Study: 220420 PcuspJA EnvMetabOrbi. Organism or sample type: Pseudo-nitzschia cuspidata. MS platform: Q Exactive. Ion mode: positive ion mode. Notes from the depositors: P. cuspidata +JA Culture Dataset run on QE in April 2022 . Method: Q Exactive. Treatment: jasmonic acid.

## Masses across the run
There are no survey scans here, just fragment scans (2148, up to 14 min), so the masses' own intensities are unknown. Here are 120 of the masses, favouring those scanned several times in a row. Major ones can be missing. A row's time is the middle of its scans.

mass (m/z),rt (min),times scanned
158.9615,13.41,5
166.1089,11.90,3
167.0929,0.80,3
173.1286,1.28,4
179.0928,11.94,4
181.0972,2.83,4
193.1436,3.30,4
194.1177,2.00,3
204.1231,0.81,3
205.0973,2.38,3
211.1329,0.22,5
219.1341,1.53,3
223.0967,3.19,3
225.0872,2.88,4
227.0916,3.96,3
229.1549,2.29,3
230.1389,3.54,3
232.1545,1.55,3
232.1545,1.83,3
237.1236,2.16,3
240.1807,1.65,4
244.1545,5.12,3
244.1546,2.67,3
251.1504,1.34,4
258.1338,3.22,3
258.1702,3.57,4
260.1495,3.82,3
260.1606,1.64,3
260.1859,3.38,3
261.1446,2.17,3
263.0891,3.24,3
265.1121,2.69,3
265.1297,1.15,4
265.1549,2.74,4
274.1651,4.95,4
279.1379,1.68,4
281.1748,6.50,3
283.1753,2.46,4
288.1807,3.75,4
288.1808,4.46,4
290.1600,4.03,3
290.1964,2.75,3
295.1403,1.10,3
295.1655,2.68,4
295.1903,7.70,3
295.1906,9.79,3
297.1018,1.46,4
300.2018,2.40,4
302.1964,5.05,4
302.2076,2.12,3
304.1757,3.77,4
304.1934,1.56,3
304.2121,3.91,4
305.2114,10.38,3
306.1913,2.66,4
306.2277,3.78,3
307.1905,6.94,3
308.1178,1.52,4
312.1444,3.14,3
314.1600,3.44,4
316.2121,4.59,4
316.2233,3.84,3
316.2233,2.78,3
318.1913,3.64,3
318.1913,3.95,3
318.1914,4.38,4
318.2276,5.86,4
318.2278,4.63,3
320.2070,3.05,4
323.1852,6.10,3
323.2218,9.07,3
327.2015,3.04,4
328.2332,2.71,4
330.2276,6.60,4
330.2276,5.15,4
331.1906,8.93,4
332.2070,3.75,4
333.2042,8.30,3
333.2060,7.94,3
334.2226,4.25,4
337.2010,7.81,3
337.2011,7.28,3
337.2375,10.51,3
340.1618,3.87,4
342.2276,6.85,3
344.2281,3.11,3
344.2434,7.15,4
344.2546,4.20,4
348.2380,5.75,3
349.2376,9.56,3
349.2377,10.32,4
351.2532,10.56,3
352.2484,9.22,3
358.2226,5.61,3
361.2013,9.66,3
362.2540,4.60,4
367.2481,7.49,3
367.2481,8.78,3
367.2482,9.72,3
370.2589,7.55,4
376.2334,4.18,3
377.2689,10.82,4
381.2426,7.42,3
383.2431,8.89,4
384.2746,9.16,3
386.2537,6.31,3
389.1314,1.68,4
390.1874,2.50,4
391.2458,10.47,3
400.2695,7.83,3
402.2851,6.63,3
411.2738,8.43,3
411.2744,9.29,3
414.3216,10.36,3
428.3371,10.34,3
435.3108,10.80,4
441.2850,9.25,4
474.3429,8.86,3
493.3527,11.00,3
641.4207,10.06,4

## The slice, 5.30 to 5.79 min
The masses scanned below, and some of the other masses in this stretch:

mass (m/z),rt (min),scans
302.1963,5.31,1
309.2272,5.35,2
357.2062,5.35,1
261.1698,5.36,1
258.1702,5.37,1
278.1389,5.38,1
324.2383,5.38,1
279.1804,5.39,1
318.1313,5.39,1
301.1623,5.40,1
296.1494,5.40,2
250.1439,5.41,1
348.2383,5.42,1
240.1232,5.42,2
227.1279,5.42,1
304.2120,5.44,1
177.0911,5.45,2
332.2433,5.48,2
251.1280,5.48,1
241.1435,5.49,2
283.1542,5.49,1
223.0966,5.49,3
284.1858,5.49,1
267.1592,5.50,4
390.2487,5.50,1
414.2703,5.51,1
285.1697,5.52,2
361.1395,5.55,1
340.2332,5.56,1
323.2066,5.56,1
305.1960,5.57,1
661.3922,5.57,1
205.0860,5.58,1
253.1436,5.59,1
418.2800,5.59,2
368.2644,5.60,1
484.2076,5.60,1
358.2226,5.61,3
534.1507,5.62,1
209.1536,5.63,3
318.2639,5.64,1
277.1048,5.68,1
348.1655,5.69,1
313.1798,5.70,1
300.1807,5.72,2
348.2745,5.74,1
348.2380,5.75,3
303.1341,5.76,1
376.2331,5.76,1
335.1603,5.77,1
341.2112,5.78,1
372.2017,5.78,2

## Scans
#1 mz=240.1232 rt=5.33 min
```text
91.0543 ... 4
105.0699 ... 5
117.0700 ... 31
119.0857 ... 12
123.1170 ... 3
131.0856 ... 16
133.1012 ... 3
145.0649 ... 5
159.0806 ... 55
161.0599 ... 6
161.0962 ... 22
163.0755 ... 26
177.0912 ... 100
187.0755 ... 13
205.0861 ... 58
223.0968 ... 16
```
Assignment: Ion C12H18NO4+, likely [M+NH4]+ of C12H14O4; structure open. Estimated probability 0.86.
Peak formulas, by exact mass: m/z 223.0968 C12H15O4+ (loss of NH3); m/z 205.0861 C12H13O3+ (loss of H2O + NH3); m/z 187.0755 C12H11O2+ (loss of 2 H2O + NH3); m/z 177.0912 C11H13O2+ (loss of CH5NO2); m/z 163.0755 C10H11O2+ (loss of C2H7NO2); m/z 161.0962 C11H13O+ (loss of CH5NO3); m/z 161.0599 C10H9O2+; m/z 159.0806 C11H11O+; m/z 145.0649 C10H9O+; m/z 131.0856 C10H11+; m/z 119.0857 C9H11+; m/z 117.0700 C9H9+; m/z 105.0699 C8H9+

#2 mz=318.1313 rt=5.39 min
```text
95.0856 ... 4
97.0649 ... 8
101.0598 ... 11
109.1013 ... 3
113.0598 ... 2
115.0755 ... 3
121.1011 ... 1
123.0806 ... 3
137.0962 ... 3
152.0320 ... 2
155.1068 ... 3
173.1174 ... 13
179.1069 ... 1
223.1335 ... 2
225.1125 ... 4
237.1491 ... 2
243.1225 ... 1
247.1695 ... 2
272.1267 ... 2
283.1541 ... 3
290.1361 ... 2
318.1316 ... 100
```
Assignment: Tentative composition C15H21NNaO5+. Estimated probability 0.66.
Peak formulas, by exact mass: m/z 318.1316 precursor; m/z 290.1361 C14H21NNaO4+ (loss of CO); m/z 272.1267 C14H19NNaO3+ (loss of CH2O2); m/z 243.1225 C12H19O5+ (loss of C3H2NNa); m/z 237.1491 C14H21O3+ (loss of CNNaO2); m/z 225.1125 C12H17O4+ (loss of C3H4NNaO); m/z 223.1335 C13H19O3+ (loss of C2H2NNaO2); m/z 179.1069 C11H15O2+; m/z 173.1174 C9H17O3+; m/z 155.1068 C9H15O2+; m/z 152.0320 C5H7NNaO3+; m/z 115.0755 C6H11O2+; m/z 113.0598 C6H9O2+; m/z 109.1013 C8H13+; m/z 101.0598 C5H9O2+; m/z 97.0649 C6H9O+; m/z 95.0856 C7H11+

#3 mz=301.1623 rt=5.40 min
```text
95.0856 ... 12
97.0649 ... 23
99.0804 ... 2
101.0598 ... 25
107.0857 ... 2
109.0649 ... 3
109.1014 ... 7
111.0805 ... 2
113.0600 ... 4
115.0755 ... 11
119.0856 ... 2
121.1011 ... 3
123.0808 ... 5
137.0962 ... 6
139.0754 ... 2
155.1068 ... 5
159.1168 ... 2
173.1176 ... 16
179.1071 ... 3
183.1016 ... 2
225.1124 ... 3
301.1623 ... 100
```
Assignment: Ion C13H26NaO6+, likely [M+Na]+ of C13H26O6; structure open. This ion alone may not settle the call. Estimated probability 0.86.
Peak formulas, by exact mass: m/z 301.1623 precursor; m/z 183.1016 C10H15O3+; m/z 179.1071 C11H15O2+; m/z 173.1176 C9H17O3+; m/z 159.1168 C12H15+; m/z 155.1068 C9H15O2+; m/z 139.0754 C8H11O2+; m/z 119.0856 C9H11+; m/z 115.0755 C6H11O2+; m/z 113.0600 C6H9O2+; m/z 111.0805 C7H11O+; m/z 109.1014 C8H13+; m/z 109.0649 C7H9O+; m/z 107.0857 C8H11+; m/z 101.0598 C5H9O2+; m/z 99.0804 C6H11O+; m/z 97.0649 C6H9O+; m/z 95.0856 C7H11+

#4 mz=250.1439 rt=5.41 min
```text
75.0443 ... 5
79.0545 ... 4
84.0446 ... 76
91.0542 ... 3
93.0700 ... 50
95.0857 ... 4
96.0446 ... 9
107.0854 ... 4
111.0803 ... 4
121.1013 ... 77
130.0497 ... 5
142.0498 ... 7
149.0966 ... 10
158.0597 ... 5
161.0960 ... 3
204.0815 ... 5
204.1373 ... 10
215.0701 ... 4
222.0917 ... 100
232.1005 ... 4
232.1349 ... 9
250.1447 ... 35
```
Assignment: The ion is C14H20NO3+. Estimated probability 1.00.
Peak formulas, by exact mass: m/z 250.1447 precursor; m/z 149.0966 C10H13O+; m/z 142.0498 C6H8NO3+; m/z 130.0497 C5H8NO3+; m/z 111.0803 C7H11O+; m/z 96.0446 C5H6NO+; m/z 95.0857 C7H11+; m/z 93.0700 C7H9+; m/z 84.0446 C4H6NO+; m/z 75.0443 C3H7O2+

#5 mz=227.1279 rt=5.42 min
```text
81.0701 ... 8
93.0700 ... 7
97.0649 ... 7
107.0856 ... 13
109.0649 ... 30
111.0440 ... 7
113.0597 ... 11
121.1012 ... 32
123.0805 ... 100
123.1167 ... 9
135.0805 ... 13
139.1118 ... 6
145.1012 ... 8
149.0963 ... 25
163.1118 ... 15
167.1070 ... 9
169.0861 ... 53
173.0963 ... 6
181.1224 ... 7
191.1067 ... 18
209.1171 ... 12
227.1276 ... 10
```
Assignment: The ion is C12H19O4+. Estimated probability 1.00.
Peak formulas, by exact mass: m/z 227.1276 precursor; m/z 209.1171 C12H17O3+ (loss of H2O); m/z 191.1067 C12H15O2+ (loss of 2 H2O); m/z 181.1224 C11H17O2+ (loss of CH2O2); m/z 173.0963 C12H13O+ (loss of 3 H2O); m/z 169.0861 C9H13O3+ (loss of C3H6O); m/z 167.1070 C10H15O2+ (loss of C2H4O2); m/z 163.1118 C11H15O+ (loss of CH2O2 + H2O); m/z 149.0963 C10H13O+ (loss of C2H6O3); m/z 145.1012 C11H13+; m/z 139.1118 C9H15O+ (loss of C3H4O3); m/z 135.0805 C9H11O+ (loss of C3H8O3); m/z 123.1167 C9H15+; m/z 113.0597 C6H9O2+; m/z 111.0440 C6H7O2+; m/z 109.0649 C7H9O+; m/z 107.0856 C8H11+; m/z 97.0649 C6H9O+; m/z 93.0700 C7H9+; m/z 81.0701 C6H9+

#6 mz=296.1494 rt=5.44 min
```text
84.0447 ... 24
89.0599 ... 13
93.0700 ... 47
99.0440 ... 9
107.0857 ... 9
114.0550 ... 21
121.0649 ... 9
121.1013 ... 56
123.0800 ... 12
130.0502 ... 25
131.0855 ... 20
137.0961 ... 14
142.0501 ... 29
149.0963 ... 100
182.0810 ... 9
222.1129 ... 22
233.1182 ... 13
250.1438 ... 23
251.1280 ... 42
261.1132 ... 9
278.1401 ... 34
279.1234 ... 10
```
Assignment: The ion is C15H22NO5+. Estimated probability 1.00.
Peak formulas, by exact mass: m/z 279.1234 C15H19O5+ (loss of NH3); m/z 261.1132 C15H17O4+ (loss of H2O + NH3); m/z 251.1280 C14H19O4+ (loss of CH3NO); m/z 250.1438 C14H20NO3+ (loss of CH2O2); m/z 233.1182 C14H17O3+ (loss of CH5NO2); m/z 222.1129 C12H16NO3+ (loss of C3H6O2); m/z 182.0810 C9H12NO3+; m/z 149.0963 C10H13O+; m/z 142.0501 C6H8NO3+; m/z 131.0855 C10H11+; m/z 130.0502 C5H8NO3+; m/z 121.0649 C8H9O+; m/z 114.0550 C5H8NO2+; m/z 107.0857 C8H11+; m/z 99.0440 C5H7O2+; m/z 93.0700 C7H9+; m/z 89.0599 C4H9O2+; m/z 84.0447 C4H6NO+

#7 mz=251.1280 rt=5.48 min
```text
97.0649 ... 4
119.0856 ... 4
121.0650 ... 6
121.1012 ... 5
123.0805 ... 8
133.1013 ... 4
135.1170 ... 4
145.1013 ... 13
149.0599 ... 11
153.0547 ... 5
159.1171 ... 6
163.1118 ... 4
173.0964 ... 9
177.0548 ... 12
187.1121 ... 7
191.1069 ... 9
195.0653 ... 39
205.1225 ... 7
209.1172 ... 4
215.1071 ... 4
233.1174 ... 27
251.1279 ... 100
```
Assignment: The ion is C14H19O4+. Estimated probability 1.00.
Peak formulas, by exact mass: m/z 251.1279 precursor; m/z 233.1174 C14H17O3+ (loss of H2O); m/z 215.1071 C14H15O2+ (loss of 2 H2O); m/z 209.1172 C12H17O3+ (loss of C2H2O); m/z 205.1225 C13H17O2+ (loss of CH2O2); m/z 195.0653 C10H11O4+ (loss of C4H8); m/z 191.1069 C12H15O2+ (loss of C2H4O2); m/z 187.1121 C13H15O+ (loss of CH2O2 + H2O); m/z 177.0548 C10H9O3+ (loss of C4H10O); m/z 173.0964 C12H13O+ (loss of C2H6O3); m/z 163.1118 C11H15O+ (loss of C3H4O3); m/z 159.1171 C12H15+ (loss of C2H4O4); m/z 153.0547 C8H9O3+ (loss of C6H10O); m/z 149.0599 C9H9O2+; m/z 145.1013 C11H13+; m/z 135.1170 C10H15+; m/z 121.0650 C8H9O+; m/z 119.0856 C9H11+; m/z 97.0649 C6H9O+

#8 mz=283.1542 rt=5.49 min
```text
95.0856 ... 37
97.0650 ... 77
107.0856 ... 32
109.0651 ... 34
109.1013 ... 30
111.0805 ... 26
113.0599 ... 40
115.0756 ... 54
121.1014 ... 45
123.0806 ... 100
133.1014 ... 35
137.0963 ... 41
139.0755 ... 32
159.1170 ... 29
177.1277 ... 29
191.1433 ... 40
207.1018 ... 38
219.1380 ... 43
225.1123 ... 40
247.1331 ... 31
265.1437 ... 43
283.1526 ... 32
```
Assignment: The ion is C15H23O5+. Estimated probability 1.00.
Peak formulas, by exact mass: m/z 283.1526 precursor; m/z 265.1437 C15H21O4+ (loss of H2O); m/z 247.1331 C15H19O3+ (loss of 2 H2O); m/z 225.1123 C12H17O4+ (loss of C3H6O); m/z 219.1380 C14H19O2+ (loss of CH2O2 + H2O); m/z 207.1018 C12H15O3+ (loss of C3H8O2); m/z 191.1433 C13H19O+ (loss of C2H4O4); m/z 177.1277 C12H17O+; m/z 159.1170 C12H15+; m/z 139.0755 C8H11O2+; m/z 115.0756 C6H11O2+; m/z 113.0599 C6H9O2+; m/z 111.0805 C7H11O+; m/z 109.1013 C8H13+; m/z 109.0651 C7H9O+; m/z 107.0856 C8H11+; m/z 97.0650 C6H9O+; m/z 95.0856 C7H11+

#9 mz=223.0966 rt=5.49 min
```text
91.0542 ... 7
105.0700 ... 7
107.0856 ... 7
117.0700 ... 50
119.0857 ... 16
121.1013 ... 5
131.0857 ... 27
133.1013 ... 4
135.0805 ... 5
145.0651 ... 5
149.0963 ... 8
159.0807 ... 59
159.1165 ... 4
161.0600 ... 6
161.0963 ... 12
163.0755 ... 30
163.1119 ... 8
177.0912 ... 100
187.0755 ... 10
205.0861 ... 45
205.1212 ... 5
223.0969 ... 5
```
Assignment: Elutes with scan 1, and the two masses fit one molecule, C12H14O4, as [M+NH4]+ there and [M+H]+ here. So this ion is probably C12H15O4+.
Peak formulas, by exact mass: m/z 223.0969 precursor; m/z 205.0861 C12H13O3+ (loss of H2O); m/z 187.0755 C12H11O2+ (loss of 2 H2O); m/z 177.0912 C11H13O2+ (loss of CH2O2); m/z 163.0755 C10H11O2+ (loss of C2H4O2); m/z 161.0963 C11H13O+ (loss of CH2O3); m/z 161.0600 C10H9O2+ (loss of C2H6O2); m/z 159.0807 C11H11O+ (loss of CH2O2 + H2O); m/z 149.0963 C10H13O+ (loss of C2H2O3); m/z 145.0651 C10H9O+ (loss of C2H6O3); m/z 135.0805 C9H11O+ (loss of C3H4O3); m/z 131.0857 C10H11+ (loss of C2H4O4); m/z 119.0857 C9H11+; m/z 117.0700 C9H9+; m/z 107.0856 C8H11+; m/z 105.0700 C8H9+; m/z 91.0542 C7H7+

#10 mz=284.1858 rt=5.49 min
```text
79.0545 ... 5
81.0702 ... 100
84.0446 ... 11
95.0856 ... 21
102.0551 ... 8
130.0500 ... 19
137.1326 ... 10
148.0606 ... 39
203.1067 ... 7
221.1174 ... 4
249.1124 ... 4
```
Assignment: Putatively N-geranyl-L-glutamic acid (C15H26NO4, [M]+): CC(C)=CCCC(C)=CC[NH2+]C(CCC(=O)O)C(=O)O.
Peak formulas, by exact mass: m/z 148.0606 C5H10NO4+; m/z 137.1326 C10H17+; m/z 130.0500 C5H8NO3+; m/z 102.0551 C4H8NO2+; m/z 95.0856 C7H11+; m/z 84.0446 C4H6NO+; m/z 81.0702 C6H9+; m/z 79.0545 C6H7+

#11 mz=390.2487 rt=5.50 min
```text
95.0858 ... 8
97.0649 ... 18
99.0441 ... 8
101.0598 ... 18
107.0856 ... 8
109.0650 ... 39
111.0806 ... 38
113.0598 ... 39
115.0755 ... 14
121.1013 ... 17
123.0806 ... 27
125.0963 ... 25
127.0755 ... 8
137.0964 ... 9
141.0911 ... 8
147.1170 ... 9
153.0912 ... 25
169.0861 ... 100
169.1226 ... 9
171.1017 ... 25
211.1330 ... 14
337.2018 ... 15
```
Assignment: Ion C19H36NO7+, likely [M+NH4]+ of C19H32O7; structure open. Estimated probability 0.95.
Peak formulas, by exact mass: m/z 337.2018 C19H29O5+ (loss of 2 H2O + NH3); m/z 211.1330 C12H19O3+; m/z 171.1017 C9H15O3+; m/z 169.1226 C10H17O2+; m/z 169.0861 C9H13O3+; m/z 153.0912 C9H13O2+; m/z 147.1170 C11H15+; m/z 141.0911 C8H13O2+; m/z 127.0755 C7H11O2+; m/z 125.0963 C8H13O+; m/z 115.0755 C6H11O2+; m/z 113.0598 C6H9O2+; m/z 111.0806 C7H11O+; m/z 109.0650 C7H9O+; m/z 107.0856 C8H11+; m/z 101.0598 C5H9O2+; m/z 99.0441 C5H7O2+; m/z 97.0649 C6H9O+; m/z 95.0858 C7H11+

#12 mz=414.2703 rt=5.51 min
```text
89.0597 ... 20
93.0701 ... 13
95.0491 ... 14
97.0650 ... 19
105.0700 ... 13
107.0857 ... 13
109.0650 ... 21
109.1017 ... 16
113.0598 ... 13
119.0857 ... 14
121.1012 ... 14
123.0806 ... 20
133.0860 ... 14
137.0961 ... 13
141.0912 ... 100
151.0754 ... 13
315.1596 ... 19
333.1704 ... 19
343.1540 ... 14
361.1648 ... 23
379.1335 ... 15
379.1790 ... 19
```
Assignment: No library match. Ranked ion formulas (unconfirmed): C18H40NO9+ 0.44. Small ions: 151.0754 C9H11O2+, 141.0912 C8H13O2+, 119.0857 C9H11+, 113.0598 C6H9O2+, 109.1017 C8H13+, 109.0650 C7H9O+, 107.0857 C8H11+, 105.0700 C8H9+, 97.0650 C6H9O+, 95.0491 C6H7O+, 93.0701 C7H9+, 89.0597 C4H9O2+. Often a marker: 89.0597 (polyethylene glycol unit); isomers are possible.

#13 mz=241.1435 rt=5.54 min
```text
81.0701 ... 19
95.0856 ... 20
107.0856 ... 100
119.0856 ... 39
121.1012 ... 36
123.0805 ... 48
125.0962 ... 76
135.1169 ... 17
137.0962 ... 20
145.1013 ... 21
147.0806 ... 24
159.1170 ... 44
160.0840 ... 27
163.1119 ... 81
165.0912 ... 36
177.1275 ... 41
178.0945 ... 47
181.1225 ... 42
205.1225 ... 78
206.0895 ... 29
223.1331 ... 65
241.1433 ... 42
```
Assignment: Ion C13H21O4+, likely [M+H]+ of C13H20O4; structure open. Estimated probability 0.84.
Peak formulas, by exact mass: m/z 241.1433 precursor; m/z 223.1331 C13H19O3+ (loss of H2O); m/z 205.1225 C13H17O2+ (loss of 2 H2O); m/z 181.1225 C11H17O2+ (loss of C2H4O2); m/z 177.1275 C12H17O+ (loss of CH2O2 + H2O); m/z 165.0912 C10H13O2+ (loss of C3H8O2); m/z 163.1119 C11H15O+ (loss of C2H6O3); m/z 159.1170 C12H15+; m/z 147.0806 C10H11O+; m/z 145.1013 C11H13+; m/z 135.1169 C10H15+; m/z 125.0962 C8H13O+; m/z 119.0856 C9H11+; m/z 107.0856 C8H11+; m/z 95.0856 C7H11+; m/z 81.0701 C6H9+

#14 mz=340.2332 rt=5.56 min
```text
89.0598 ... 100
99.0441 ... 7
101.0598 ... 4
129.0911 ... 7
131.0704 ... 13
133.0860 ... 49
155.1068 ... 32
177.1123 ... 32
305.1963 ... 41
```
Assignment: Ion C15H34NO7+, likely [M+NH4]+ of C15H30O7; structure open. Estimated probability 0.97.
Peak formulas, by exact mass: m/z 305.1963 C15H29O6+ (loss of H2O + NH3); m/z 177.1123 C8H17O4+; m/z 155.1068 C9H15O2+; m/z 131.0704 C6H11O3+; m/z 129.0911 C7H13O2+; m/z 99.0441 C5H7O2+; m/z 89.0598 C4H9O2+

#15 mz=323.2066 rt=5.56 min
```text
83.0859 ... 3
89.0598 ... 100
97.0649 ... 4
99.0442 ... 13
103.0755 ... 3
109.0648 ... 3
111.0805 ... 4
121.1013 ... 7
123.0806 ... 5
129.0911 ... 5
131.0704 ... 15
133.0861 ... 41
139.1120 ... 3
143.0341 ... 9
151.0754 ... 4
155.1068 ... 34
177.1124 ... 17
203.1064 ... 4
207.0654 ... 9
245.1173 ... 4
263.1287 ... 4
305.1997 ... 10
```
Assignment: Comes out with scan 14, and the two masses fit one molecule, C15H30O7, as [M+NH4]+ there and [M+H]+ here. So this ion is probably C15H31O7+.
Peak formulas, by exact mass: m/z 177.1124 C8H17O4+; m/z 155.1068 C9H15O2+; m/z 143.0341 C6H7O4+; m/z 131.0704 C6H11O3+; m/z 129.0911 C7H13O2+; m/z 99.0442 C5H7O2+; m/z 97.0649 C6H9O+; m/z 89.0598 C4H9O2+

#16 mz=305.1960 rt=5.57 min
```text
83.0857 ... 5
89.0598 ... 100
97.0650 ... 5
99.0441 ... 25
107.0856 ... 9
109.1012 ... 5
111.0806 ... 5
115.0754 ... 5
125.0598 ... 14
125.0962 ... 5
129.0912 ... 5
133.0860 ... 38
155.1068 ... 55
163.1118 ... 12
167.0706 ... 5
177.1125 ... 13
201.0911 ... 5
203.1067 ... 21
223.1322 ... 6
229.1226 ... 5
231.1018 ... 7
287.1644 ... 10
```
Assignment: Comes out with scan 14, and the two masses fit one molecule, C15H30O7, as [M+NH4]+ there and [M+H-H2O]+ here. The ion is then C15H29O6+.
Peak formulas, by exact mass: m/z 223.1322 C13H19O3+; m/z 203.1067 C13H15O2+; m/z 177.1125 C8H17O4+; m/z 167.0706 C9H11O3+; m/z 163.1118 C11H15O+; m/z 155.1068 C9H15O2+; m/z 129.0912 C7H13O2+; m/z 125.0962 C8H13O+; m/z 125.0598 C7H9O2+; m/z 115.0754 C6H11O2+; m/z 111.0806 C7H11O+; m/z 109.1012 C8H13+; m/z 107.0856 C8H11+; m/z 99.0441 C5H7O2+; m/z 97.0650 C6H9O+; m/z 89.0598 C4H9O2+; m/z 83.0857 C6H11+

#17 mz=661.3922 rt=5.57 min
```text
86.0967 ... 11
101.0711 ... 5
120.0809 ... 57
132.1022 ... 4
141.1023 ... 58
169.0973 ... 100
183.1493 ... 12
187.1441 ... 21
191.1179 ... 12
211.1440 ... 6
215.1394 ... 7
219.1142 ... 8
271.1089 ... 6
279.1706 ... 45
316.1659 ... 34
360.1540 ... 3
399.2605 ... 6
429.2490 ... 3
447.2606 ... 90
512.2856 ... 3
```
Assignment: Ion C33H53N6O8+, likely [M+H]+ of C33H52N6O8; structure open. Estimated probability 0.99.
Peak formulas, by exact mass: m/z 447.2606 C23H35N4O5+; m/z 399.2605 C19H35N4O5+; m/z 316.1659 C17H22N3O3+; m/z 279.1706 C15H23N2O3+; m/z 271.1089 C15H15N2O3+; m/z 215.1394 C10H19N2O3+; m/z 211.1440 C11H19N2O2+; m/z 191.1179 C11H15N2O+; m/z 187.1441 C9H19N2O2+; m/z 183.1493 C10H19N2O+; m/z 169.0973 C8H13N2O2+; m/z 141.1023 C7H13N2O+; m/z 132.1022 C6H14NO2+; m/z 120.0809 C8H10N+; m/z 101.0711 C4H9N2O+; m/z 86.0967 C5H12N+

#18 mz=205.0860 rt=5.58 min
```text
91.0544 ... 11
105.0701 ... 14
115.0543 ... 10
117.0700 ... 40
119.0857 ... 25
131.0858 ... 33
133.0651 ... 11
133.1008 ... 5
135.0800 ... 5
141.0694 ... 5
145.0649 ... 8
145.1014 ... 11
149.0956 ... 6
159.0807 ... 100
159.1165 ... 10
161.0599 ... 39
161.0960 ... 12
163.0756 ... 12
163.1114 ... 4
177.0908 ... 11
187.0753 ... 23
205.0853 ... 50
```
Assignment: The ion is C12H13O3+. Estimated probability 1.00.
Peak formulas, by exact mass: m/z 205.0853 precursor; m/z 187.0753 C12H11O2+ (loss of H2O); m/z 177.0908 C11H13O2+ (loss of CO); m/z 163.0756 C10H11O2+ (loss of C2H2O); m/z 161.0960 C11H13O+ (loss of CO2); m/z 161.0599 C10H9O2+ (loss of C2H4O); m/z 159.0807 C11H11O+ (loss of CH2O2); m/z 149.0956 C10H13O+ (loss of C2O2); m/z 145.0649 C10H9O+ (loss of C2H4O2); m/z 141.0694 C11H9+ (loss of CH2O2 + H2O); m/z 135.0800 C9H11O+ (loss of C3H2O2); m/z 133.0651 C9H9O+ (loss of C3H4O2); m/z 131.0858 C10H11+ (loss of C2H2O3); m/z 119.0857 C9H11+ (loss of C3H2O3); m/z 117.0700 C9H9+ (loss of C3H4O3); m/z 115.0543 C9H7+ (loss of C3H6O3); m/z 105.0701 C8H9+; m/z 91.0544 C7H7+

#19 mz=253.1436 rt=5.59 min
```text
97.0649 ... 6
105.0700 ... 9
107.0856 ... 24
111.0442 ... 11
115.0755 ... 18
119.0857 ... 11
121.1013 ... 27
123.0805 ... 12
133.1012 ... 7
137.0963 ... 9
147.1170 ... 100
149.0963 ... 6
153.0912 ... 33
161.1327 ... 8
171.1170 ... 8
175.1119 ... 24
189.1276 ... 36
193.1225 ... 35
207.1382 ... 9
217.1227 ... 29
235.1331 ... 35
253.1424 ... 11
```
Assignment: The ion is C14H21O4+. Estimated probability 1.00.
Peak formulas, by exact mass: m/z 253.1424 precursor; m/z 235.1331 C14H19O3+ (loss of H2O); m/z 217.1227 C14H17O2+ (loss of 2 H2O); m/z 207.1382 C13H19O2+ (loss of CH2O2); m/z 193.1225 C12H17O2+ (loss of C2H4O2); m/z 189.1276 C13H17O+ (loss of CH2O2 + H2O); m/z 175.1119 C12H15O+ (loss of C2H6O3); m/z 171.1170 C13H15+; m/z 161.1327 C12H17+ (loss of C2H4O4); m/z 153.0912 C9H13O2+; m/z 149.0963 C10H13O+; m/z 147.1170 C11H15+; m/z 119.0857 C9H11+; m/z 115.0755 C6H11O2+; m/z 111.0442 C6H7O2+; m/z 107.0856 C8H11+; m/z 105.0700 C8H9+; m/z 97.0649 C6H9O+
Structure candidates for C14H20O4 [M+H]+, most likely first: CC1CCC2CC(=O)OC3OC4(C)CCC1C23O4 0.07; CC1=COC2OC3(C)CCC4CCCC1C42OO3 0.04; not listed 0.89

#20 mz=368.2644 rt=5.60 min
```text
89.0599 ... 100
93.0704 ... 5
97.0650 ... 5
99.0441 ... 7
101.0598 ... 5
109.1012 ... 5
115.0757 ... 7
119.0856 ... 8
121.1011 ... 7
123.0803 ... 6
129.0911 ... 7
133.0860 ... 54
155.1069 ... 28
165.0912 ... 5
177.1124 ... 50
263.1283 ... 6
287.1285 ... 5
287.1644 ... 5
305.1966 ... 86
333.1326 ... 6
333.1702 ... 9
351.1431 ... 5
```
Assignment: Tentative composition C17H38NO7+. Estimated probability 0.60.
Peak formulas, by exact mass: m/z 305.1966 C15H29O6+; m/z 177.1124 C8H17O4+; m/z 165.0912 C10H13O2+; m/z 155.1069 C9H15O2+; m/z 129.0911 C7H13O2+; m/z 119.0856 C9H11+; m/z 115.0757 C6H11O2+; m/z 109.1012 C8H13+; m/z 101.0598 C5H9O2+; m/z 99.0441 C5H7O2+; m/z 97.0650 C6H9O+; m/z 93.0704 C7H9+; m/z 89.0599 C4H9O2+

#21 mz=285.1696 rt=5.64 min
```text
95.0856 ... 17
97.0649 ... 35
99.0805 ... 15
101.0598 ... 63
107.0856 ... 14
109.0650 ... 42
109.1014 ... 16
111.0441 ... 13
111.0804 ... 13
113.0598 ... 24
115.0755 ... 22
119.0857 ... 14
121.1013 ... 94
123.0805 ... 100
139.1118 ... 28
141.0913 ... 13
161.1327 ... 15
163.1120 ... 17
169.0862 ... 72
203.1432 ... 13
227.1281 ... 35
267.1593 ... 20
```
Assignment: Ion C15H25O5+, likely [M+H]+ of C15H24O5; structure open. Estimated probability 0.83.
Peak formulas, by exact mass: m/z 267.1593 C15H23O4+ (loss of H2O); m/z 227.1281 C12H19O4+ (loss of C3H6O); m/z 203.1432 C14H19O+; m/z 169.0862 C9H13O3+; m/z 163.1120 C11H15O+; m/z 161.1327 C12H17+; m/z 141.0913 C8H13O2+; m/z 139.1118 C9H15O+; m/z 119.0857 C9H11+; m/z 115.0755 C6H11O2+; m/z 113.0598 C6H9O2+; m/z 111.0804 C7H11O+; m/z 111.0441 C6H7O2+; m/z 109.1014 C8H13+; m/z 109.0650 C7H9O+; m/z 107.0856 C8H11+; m/z 101.0598 C5H9O2+; m/z 99.0805 C6H11O+; m/z 97.0649 C6H9O+; m/z 95.0856 C7H11+

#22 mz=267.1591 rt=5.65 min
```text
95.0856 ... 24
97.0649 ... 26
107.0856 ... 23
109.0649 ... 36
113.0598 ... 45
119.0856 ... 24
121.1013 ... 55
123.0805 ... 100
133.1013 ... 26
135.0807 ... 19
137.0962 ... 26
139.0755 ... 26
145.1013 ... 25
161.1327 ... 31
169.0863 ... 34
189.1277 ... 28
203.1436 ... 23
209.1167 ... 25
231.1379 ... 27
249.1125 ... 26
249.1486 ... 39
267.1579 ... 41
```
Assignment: The ion is C15H23O4+. Estimated probability 1.00.
Peak formulas, by exact mass: m/z 267.1579 precursor; m/z 249.1486 C15H21O3+ (loss of H2O); m/z 231.1379 C15H19O2+ (loss of 2 H2O); m/z 209.1167 C12H17O3+ (loss of C3H6O); m/z 203.1436 C14H19O+ (loss of CH2O2 + H2O); m/z 189.1277 C13H17O+ (loss of C2H6O3); m/z 169.0863 C9H13O3+ (loss of C6H10O); m/z 161.1327 C12H17+; m/z 145.1013 C11H13+; m/z 139.0755 C8H11O2+; m/z 135.0807 C9H11O+; m/z 119.0856 C9H11+; m/z 113.0598 C6H9O2+; m/z 109.0649 C7H9O+; m/z 107.0856 C8H11+; m/z 97.0649 C6H9O+; m/z 95.0856 C7H11+

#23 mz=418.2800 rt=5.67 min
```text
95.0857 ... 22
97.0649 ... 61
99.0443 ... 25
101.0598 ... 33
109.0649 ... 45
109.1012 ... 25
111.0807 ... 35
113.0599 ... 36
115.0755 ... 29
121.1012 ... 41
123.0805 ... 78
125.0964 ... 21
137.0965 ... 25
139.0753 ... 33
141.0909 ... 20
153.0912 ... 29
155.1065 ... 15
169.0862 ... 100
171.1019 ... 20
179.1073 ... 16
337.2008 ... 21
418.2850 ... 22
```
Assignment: Ion C21H40NO7+, likely [M+NH4]+ of C21H36O7; structure open. Estimated probability 0.91.
Peak formulas, by exact mass: m/z 418.2850 precursor; m/z 337.2008 C19H29O5+; m/z 179.1073 C11H15O2+; m/z 171.1019 C9H15O3+; m/z 169.0862 C9H13O3+; m/z 155.1065 C9H15O2+; m/z 153.0912 C9H13O2+; m/z 141.0909 C8H13O2+; m/z 139.0753 C8H11O2+; m/z 125.0964 C8H13O+; m/z 115.0755 C6H11O2+; m/z 113.0599 C6H9O2+; m/z 111.0807 C7H11O+; m/z 109.1012 C8H13+; m/z 109.0649 C7H9O+; m/z 101.0598 C5H9O2+; m/z 99.0443 C5H7O2+; m/z 97.0649 C6H9O+; m/z 95.0857 C7H11+

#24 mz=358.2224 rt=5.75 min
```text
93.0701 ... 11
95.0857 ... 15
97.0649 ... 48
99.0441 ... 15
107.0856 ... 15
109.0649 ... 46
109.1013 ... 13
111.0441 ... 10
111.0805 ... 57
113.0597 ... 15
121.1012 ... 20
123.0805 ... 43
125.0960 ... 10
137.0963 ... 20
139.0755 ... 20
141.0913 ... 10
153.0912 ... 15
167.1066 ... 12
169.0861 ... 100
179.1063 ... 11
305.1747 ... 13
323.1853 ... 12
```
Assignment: Ion C18H32NO6+, likely [M+NH4]+ of C18H28O6; structure open. Estimated probability 0.96.
Peak formulas, by exact mass: m/z 323.1853 C18H27O5+ (loss of H2O + NH3); m/z 305.1747 C18H25O4+ (loss of 2 H2O + NH3); m/z 179.1063 C11H15O2+; m/z 169.0861 C9H13O3+; m/z 167.1066 C10H15O2+; m/z 153.0912 C9H13O2+; m/z 141.0913 C8H13O2+; m/z 139.0755 C8H11O2+; m/z 125.0960 C8H13O+; m/z 113.0597 C6H9O2+; m/z 111.0805 C7H11O+; m/z 111.0441 C6H7O2+; m/z 109.1013 C8H13+; m/z 109.0649 C7H9O+; m/z 107.0856 C8H11+; m/z 99.0441 C5H7O2+; m/z 97.0649 C6H9O+; m/z 95.0857 C7H11+; m/z 93.0701 C7H9+

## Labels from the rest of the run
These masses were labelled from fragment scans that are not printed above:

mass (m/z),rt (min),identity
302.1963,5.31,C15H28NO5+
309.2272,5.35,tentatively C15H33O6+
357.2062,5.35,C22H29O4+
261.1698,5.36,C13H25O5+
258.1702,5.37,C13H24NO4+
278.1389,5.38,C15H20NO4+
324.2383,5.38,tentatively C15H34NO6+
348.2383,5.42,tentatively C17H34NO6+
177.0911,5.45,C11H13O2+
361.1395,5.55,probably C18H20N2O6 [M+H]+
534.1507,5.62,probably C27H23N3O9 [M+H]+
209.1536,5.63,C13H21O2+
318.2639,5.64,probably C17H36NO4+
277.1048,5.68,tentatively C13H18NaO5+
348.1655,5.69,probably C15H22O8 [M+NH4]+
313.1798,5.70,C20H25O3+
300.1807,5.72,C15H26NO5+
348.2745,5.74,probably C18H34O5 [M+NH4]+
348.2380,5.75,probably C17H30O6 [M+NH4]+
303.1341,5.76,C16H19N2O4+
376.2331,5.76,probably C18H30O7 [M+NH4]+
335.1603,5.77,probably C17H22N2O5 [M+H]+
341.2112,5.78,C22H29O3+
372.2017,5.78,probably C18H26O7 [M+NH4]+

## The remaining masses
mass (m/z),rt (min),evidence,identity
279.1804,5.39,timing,probably [M+H]+ of the molecule that gives 301.1623 (C13H26O6)
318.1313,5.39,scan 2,tentatively C15H21NNaO5+
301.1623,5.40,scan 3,probably C13H26O6 [M+Na]+
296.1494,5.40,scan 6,C15H22NO5+
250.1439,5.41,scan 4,C14H20NO3+
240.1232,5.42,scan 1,probably C12H14O4 [M+NH4]+
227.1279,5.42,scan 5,C12H19O4+
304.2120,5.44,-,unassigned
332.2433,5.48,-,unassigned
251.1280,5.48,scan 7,C14H19O4+
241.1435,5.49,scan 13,probably C13H20O4 [M+H]+
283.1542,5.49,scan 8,C15H23O5+
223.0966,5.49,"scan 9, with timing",probably [M+H]+ of the molecule that gives 240.1232 (C12H14O4)
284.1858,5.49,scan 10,"putatively N-geranyl-L-glutamic acid, C15H26NO4 [M]+"
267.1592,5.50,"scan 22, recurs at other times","C15H23O4+ (perhaps background, or a peak's tail)"
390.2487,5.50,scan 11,probably C19H32O7 [M+NH4]+
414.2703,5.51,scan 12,unassigned
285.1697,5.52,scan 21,probably C15H24O5 [M+H]+
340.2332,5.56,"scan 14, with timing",probably [M+NH4]+ of the molecule that gives 323.2066 (C15H30O7)
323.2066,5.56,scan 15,probably C15H30O7 [M+H]+
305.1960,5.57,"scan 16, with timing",probably [M+H-H2O]+ of the molecule that gives 323.2066 (C15H30O7)
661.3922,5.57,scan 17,probably C33H52N6O8 [M+H]+
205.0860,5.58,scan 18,C12H13O3+
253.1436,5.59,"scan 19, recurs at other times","C14H21O4+ (perhaps background, or a peak's tail)"
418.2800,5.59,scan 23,probably C21H36O7 [M+NH4]+
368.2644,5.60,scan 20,tentatively C17H38NO7+
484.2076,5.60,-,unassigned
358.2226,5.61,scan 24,probably C18H28O6 [M+NH4]+

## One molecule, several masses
- At 5.40 min, 2 masses probably come from one molecule, C13H26O6: 301.1623 [M+Na]+ and 279.1804 [M+H]+.
- At 5.42 min, 2 masses probably come from one molecule, C12H14O4: 240.1232 [M+NH4]+ and 223.0966 [M+H]+.
- At 5.56 min, 3 masses probably come from one molecule, C15H30O7: 323.2066 [M+H]+, 340.2332 [M+NH4]+ and 305.1960 [M+H-H2O]+.